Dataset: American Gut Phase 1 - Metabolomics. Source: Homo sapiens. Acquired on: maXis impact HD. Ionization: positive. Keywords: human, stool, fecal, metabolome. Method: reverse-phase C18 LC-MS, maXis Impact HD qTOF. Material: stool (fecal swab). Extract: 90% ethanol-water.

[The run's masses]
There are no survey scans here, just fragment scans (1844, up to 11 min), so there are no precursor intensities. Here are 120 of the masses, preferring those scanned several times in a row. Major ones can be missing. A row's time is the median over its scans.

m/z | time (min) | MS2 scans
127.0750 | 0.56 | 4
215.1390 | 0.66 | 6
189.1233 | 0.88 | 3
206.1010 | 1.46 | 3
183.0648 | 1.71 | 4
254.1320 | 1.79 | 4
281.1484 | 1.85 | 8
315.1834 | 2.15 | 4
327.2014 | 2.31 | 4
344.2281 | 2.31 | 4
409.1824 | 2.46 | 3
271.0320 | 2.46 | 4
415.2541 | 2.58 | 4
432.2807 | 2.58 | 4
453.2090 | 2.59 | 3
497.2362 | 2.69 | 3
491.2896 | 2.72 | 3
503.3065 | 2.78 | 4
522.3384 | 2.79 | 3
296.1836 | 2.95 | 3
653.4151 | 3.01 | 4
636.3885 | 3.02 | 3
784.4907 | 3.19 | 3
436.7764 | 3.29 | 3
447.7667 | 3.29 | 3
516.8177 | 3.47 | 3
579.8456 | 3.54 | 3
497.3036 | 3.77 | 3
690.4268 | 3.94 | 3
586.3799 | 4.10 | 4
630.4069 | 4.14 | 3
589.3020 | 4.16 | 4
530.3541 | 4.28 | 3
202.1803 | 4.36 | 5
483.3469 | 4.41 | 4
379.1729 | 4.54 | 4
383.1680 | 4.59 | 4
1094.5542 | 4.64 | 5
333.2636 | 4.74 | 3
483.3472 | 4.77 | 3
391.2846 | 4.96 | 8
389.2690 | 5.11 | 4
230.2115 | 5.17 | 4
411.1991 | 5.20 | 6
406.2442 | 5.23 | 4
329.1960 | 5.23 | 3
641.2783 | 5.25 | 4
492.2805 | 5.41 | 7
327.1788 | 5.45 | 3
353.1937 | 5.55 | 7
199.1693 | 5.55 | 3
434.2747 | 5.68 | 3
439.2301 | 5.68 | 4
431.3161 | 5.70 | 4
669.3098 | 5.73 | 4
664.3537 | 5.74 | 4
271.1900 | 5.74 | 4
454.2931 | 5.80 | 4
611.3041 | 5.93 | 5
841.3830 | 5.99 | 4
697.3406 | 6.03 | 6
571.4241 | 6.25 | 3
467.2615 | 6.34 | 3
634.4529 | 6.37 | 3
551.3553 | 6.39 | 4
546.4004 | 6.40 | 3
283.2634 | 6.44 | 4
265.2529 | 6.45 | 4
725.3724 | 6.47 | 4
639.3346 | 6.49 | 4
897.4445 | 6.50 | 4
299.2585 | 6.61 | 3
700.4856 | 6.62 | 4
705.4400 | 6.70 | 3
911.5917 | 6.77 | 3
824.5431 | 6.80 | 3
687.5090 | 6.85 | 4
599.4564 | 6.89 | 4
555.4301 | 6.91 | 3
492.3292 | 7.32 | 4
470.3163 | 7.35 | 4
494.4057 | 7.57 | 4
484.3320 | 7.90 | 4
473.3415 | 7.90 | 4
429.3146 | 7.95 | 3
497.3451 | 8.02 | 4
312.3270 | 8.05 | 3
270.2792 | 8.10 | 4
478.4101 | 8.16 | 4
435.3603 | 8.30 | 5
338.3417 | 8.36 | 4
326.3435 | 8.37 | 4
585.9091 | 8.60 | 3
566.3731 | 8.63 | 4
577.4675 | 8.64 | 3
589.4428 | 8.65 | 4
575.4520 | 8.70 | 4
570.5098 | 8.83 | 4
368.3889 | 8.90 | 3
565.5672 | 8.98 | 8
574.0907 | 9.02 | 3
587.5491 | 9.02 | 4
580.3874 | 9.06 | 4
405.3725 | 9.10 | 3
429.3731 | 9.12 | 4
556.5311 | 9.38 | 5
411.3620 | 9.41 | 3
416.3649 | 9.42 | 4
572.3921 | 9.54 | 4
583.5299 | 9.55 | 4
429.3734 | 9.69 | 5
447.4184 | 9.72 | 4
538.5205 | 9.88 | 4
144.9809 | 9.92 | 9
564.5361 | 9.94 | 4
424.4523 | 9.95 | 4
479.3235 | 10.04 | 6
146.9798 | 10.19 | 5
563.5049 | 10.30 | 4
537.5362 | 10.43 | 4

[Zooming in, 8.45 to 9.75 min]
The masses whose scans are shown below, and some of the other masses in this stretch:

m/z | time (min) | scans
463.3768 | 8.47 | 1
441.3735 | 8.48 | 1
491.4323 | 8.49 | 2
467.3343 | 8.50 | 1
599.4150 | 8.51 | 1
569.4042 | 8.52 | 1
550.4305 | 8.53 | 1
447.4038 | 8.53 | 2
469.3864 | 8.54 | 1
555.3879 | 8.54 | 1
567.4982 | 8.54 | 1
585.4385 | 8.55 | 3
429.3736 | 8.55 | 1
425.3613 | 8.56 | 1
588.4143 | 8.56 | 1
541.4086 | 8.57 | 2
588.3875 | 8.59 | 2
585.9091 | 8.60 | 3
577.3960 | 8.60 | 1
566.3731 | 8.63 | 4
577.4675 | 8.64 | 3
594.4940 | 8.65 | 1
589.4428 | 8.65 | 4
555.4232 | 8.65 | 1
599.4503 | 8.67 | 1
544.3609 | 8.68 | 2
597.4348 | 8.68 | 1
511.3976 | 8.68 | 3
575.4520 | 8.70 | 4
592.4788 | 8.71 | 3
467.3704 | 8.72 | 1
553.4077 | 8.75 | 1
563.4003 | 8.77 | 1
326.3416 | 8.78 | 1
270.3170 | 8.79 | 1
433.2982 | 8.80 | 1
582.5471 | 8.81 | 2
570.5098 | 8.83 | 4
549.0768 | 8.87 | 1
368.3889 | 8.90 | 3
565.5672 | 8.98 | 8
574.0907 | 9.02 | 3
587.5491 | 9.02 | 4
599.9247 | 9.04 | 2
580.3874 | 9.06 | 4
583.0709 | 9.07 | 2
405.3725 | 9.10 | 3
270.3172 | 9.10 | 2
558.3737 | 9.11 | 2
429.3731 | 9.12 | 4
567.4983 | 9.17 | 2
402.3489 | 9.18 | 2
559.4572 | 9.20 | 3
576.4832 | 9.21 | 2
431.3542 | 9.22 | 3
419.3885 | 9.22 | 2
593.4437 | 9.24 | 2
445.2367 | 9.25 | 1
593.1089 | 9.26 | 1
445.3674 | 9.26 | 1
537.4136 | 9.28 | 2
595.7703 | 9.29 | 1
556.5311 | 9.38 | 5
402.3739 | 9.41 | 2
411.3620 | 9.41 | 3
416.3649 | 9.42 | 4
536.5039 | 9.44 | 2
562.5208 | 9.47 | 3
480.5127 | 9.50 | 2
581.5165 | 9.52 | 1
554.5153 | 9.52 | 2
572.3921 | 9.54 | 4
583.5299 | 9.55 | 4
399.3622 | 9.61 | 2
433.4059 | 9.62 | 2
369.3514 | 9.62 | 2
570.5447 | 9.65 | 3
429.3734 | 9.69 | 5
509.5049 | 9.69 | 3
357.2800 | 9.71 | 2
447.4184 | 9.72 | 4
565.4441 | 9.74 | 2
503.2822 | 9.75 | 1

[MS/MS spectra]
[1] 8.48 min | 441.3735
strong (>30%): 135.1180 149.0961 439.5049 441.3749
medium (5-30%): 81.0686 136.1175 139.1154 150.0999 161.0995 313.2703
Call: Ion formula probably C30H49O2+.

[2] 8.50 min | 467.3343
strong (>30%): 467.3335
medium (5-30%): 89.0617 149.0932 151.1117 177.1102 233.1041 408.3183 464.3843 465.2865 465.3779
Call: Ion formula probably C25H48NaO6+. Another ion of the same compound would help confirm this.

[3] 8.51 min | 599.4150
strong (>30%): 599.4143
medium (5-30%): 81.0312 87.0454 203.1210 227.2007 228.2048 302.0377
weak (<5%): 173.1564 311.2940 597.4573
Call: Ion formula probably C33H59O9+. This scan alone may not settle the call.

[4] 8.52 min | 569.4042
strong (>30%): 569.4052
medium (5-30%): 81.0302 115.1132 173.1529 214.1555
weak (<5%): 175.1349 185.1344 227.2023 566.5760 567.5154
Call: Ion formula probably C30H58NaO8+. This scan alone may not settle the call.

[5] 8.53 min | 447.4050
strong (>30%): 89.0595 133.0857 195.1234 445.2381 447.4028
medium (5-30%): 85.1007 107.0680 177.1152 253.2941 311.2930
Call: Assigned product ions: 195.1234 C8H19O5+, 85.1007 C6H13+. Ion formula probably C26H55O5+. Estimated probability 0.58.
Ranked candidates for C26H54O5 [M+H]+: 0.29 2-[2-[2-(2-octadecoxyethoxy)ethoxy]ethoxy]ethanol, CCCCCCCCCCCCCCCCCCOCCOCCOCCOCCO | 0.71 none of these

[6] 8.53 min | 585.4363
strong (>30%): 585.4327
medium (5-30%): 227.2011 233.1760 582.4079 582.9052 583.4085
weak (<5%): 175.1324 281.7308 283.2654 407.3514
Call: Ion formula probably C31H62NaO8+. This scan alone may not settle the call.

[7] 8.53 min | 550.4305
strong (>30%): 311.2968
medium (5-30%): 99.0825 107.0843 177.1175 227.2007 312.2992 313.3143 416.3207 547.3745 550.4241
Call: Formula: undetermined. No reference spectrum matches.

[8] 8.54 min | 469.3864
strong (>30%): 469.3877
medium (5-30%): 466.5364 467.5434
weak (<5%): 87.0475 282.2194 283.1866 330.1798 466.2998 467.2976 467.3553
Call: Ion formula probably C26H54NaO5+. Another ion of the same compound would help confirm this.

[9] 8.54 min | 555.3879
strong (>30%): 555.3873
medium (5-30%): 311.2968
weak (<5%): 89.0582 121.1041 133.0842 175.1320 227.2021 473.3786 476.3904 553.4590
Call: Formula: undetermined. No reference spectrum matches.

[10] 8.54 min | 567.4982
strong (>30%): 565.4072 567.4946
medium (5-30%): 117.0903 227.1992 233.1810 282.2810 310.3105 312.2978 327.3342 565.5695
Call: Formula: undetermined. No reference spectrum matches.

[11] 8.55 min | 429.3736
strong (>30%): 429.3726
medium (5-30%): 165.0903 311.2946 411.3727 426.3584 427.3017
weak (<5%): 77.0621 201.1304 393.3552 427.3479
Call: Ion formula probably C29H49O2+. This scan alone may not settle the call.

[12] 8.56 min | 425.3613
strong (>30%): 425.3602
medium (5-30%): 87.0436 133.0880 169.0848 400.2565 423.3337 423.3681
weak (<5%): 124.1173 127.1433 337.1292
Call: Ion formula probably C26H49O4+. This scan alone may not settle the call.

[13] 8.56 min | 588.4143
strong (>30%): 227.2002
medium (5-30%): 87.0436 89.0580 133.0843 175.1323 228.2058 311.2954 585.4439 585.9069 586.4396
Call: Ion formula probably C31H58NO9+. This scan alone may not settle the call. Estimated probability 0.57.

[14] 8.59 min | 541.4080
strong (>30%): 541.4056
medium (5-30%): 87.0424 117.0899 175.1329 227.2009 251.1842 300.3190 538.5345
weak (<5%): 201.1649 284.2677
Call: Ion formula probably C29H58NaO7+. Another ion of the same compound would help confirm this.

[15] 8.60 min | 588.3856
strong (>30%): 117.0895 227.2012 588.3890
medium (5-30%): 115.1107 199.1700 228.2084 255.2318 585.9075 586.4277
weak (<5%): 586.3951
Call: Ion formula probably C34H54NO7+. This scan alone may not settle the call. Estimated probability 0.59.
Ranked candidates for C34H50O7 [M+NH4]+: 0.19 carbenoxolone, CC1(C(=O)O)CCC2(C)CCC3(C)C(=CC(=O)C4C5(C)CCC(OC(=O)CCC(=O)O)C(C)(C)C5CCC43C)C2C1 | 0.81 none of these

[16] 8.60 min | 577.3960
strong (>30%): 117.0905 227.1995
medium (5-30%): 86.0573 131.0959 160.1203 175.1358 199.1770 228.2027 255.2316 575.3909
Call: Ion formula probably C30H57O10+. Estimated probability 0.61.
Ranked candidates for C30H56O10 [M+H]+: 0.06 CCCCCCCCCCCC(O)CC(=O)OC(CCCCCCC)CC(=O)OC1OC(CO)C(O)C(O)C1O | 0.05 C=C(C)C(=O)OCCOCCOCCOCCOCCOCCOCCOC(=O)CCCCCCCCCCC | 0.89 none of these

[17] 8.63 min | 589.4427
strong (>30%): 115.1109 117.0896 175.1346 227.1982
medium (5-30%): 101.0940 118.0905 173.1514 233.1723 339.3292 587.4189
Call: Ion formula probably C36H61O6+. This scan alone may not settle the call.

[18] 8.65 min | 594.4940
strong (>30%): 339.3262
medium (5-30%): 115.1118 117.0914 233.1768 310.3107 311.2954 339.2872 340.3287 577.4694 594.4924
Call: Ion formula probably C32H68NO8+. Another ion of the same compound would help confirm this. Some main peaks are unassigned, so the spectrum may be mixed.

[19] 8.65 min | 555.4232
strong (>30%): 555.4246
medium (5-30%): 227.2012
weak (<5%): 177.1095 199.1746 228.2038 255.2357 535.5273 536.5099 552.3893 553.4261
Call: Ion formula probably C30H60NaO7+. This scan alone may not settle the call. Estimated probability 0.74.

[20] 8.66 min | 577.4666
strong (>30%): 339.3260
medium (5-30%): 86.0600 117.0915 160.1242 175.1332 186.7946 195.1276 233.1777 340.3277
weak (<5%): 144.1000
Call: Ion formula probably C32H65O8+. This scan alone may not settle the call. Estimated probability 0.79.

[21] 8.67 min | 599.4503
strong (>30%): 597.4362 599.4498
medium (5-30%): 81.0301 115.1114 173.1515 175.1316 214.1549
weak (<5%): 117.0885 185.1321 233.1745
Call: Ion formula probably C32H64NaO8+. Another ion of the same compound would help confirm this.

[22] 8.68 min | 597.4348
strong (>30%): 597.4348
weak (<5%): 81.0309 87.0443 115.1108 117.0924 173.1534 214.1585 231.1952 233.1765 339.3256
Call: Ion formula probably C32H62NaO8+. Another ion of the same compound would help confirm this. Estimated probability 0.71.

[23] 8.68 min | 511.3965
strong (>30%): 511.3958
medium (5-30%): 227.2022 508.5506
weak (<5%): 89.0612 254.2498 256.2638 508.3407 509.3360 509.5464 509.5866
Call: Ion formula probably C28H56NaO6+. This scan alone may not settle the call.

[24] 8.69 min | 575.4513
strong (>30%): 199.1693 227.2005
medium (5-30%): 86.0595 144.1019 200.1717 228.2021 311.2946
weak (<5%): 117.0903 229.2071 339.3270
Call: Ion formula probably C32H63O8+. This scan alone may not settle the call. Estimated probability 0.82.

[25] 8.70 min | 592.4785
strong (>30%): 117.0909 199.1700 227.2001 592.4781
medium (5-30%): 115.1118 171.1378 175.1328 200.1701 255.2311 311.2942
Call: Ion formula probably C32H66NO8+. Another ion of the same compound would help confirm this. Estimated probability 0.66.

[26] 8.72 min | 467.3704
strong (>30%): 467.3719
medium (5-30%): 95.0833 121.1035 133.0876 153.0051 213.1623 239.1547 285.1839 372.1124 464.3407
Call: Ion formula probably C26H52NaO5+. Another ion of the same compound would help confirm this.

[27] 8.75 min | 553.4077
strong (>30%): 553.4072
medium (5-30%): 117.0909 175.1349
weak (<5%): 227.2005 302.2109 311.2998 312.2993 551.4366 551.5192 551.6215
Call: Ion formula probably C30H58NaO7+. This scan alone may not settle the call.

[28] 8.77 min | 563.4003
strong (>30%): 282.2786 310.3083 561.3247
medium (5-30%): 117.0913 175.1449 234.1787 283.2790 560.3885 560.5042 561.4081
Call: Low-mass fragments fit 117.0913 C6H13O2+. Formula: undetermined. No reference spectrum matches.

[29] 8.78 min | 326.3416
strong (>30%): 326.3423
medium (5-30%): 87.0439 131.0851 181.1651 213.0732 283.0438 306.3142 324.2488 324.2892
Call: Ion formula probably C21H44NO+. This scan alone may not settle the call.

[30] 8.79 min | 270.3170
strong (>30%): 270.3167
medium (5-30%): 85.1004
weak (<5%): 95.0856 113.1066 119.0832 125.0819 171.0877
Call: Ion formula probably C18H40N+. This scan alone may not settle the call.

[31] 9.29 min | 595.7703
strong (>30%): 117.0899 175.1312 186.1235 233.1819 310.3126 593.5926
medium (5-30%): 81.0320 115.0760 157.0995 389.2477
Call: Low-mass fragments fit 115.0760 C6H11O2+. Formula: undetermined. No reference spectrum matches.

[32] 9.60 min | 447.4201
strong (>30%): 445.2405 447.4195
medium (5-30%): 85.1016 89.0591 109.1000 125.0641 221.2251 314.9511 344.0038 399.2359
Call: Low-mass fragments fit 89.0591 C4H9O2+, 85.1016 C6H13+. Formula: undetermined. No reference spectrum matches.

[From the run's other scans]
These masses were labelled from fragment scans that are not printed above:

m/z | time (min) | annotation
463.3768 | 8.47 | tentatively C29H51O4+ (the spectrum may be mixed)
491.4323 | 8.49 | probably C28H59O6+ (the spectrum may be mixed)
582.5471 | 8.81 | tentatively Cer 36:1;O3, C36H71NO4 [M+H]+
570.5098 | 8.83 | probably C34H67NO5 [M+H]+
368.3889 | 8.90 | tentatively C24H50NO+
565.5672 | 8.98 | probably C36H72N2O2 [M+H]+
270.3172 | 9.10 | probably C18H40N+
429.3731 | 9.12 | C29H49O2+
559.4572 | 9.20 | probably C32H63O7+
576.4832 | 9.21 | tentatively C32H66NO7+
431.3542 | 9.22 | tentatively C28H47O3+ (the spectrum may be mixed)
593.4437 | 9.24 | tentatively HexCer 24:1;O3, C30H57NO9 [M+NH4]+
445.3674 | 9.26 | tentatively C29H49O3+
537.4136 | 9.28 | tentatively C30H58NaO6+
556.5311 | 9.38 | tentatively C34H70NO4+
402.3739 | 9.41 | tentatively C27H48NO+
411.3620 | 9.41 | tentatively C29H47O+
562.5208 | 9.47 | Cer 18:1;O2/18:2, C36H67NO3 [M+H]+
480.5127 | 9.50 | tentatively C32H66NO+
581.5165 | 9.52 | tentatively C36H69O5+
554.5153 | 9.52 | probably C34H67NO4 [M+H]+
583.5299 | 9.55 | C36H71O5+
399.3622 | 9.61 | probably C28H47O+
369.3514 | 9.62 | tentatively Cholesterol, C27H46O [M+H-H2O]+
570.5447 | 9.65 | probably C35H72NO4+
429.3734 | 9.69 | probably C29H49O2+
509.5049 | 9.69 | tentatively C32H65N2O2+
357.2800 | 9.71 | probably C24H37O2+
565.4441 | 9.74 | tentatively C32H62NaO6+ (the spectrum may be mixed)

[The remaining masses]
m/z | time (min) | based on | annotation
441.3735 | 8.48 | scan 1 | tentatively C30H49O2+
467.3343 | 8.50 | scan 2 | tentatively C25H48NaO6+
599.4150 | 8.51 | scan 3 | tentatively C33H59O9+
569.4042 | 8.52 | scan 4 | tentatively C30H58NaO8+
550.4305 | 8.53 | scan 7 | unlabelled
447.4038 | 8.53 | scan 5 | tentatively C26H55O5+
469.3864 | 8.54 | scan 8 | tentatively C26H54NaO5+
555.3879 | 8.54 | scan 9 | unlabelled
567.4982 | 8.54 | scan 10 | unlabelled
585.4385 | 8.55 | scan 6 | tentatively C31H62NaO8+
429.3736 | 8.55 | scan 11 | tentatively C29H49O2+
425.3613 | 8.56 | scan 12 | tentatively C26H49O4+
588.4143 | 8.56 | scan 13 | tentatively C31H58NO9+
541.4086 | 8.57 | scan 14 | tentatively C29H58NaO7+
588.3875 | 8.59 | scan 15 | tentatively C34H54NO7+
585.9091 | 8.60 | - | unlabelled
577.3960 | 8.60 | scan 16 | tentatively C30H57O10+
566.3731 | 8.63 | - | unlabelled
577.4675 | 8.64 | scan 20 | tentatively C32H65O8+
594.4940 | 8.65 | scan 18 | tentatively C32H68NO8+ (the spectrum may be mixed)
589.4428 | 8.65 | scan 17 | tentatively C36H61O6+
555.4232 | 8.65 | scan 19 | tentatively C30H60NaO7+
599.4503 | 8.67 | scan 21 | tentatively C32H64NaO8+
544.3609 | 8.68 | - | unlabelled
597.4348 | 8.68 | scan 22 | tentatively C32H62NaO8+
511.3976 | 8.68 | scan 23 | tentatively C28H56NaO6+
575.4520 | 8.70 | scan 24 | tentatively C32H63O8+
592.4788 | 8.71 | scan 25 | tentatively C32H66NO8+
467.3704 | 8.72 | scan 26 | tentatively C26H52NaO5+
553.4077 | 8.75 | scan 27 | tentatively C30H58NaO7+
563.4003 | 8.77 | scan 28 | unlabelled
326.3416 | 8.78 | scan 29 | tentatively C21H44NO+
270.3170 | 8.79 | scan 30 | tentatively C18H40N+
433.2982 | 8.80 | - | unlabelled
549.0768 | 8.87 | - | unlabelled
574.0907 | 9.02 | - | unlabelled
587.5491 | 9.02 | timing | probably [M+Na]+ of the molecule that gives 565.5672 (C36H72N2O2)
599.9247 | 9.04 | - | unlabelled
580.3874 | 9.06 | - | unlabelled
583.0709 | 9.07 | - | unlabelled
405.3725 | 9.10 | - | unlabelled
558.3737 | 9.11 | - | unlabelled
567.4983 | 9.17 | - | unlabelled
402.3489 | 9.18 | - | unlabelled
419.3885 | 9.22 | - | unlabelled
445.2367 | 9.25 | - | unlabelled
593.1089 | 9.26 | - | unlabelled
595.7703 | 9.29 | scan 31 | unlabelled
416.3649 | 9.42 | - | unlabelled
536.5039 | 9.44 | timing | probably [M+H-H2O]+ of the molecule that gives 554.5153 (C34H67NO4)
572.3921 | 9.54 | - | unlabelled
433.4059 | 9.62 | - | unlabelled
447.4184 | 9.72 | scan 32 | unlabelled
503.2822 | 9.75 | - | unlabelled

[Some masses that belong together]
- At 8.98 min, 2 masses probably come from one molecule, C36H72N2O2: 565.5672 [M+H]+ and 587.5491 [M+Na]+.
- At 9.52 min, 2 masses probably come from one molecule, C34H67NO4: 554.5153 [M+H]+ and 536.5039 [M+H-H2O]+.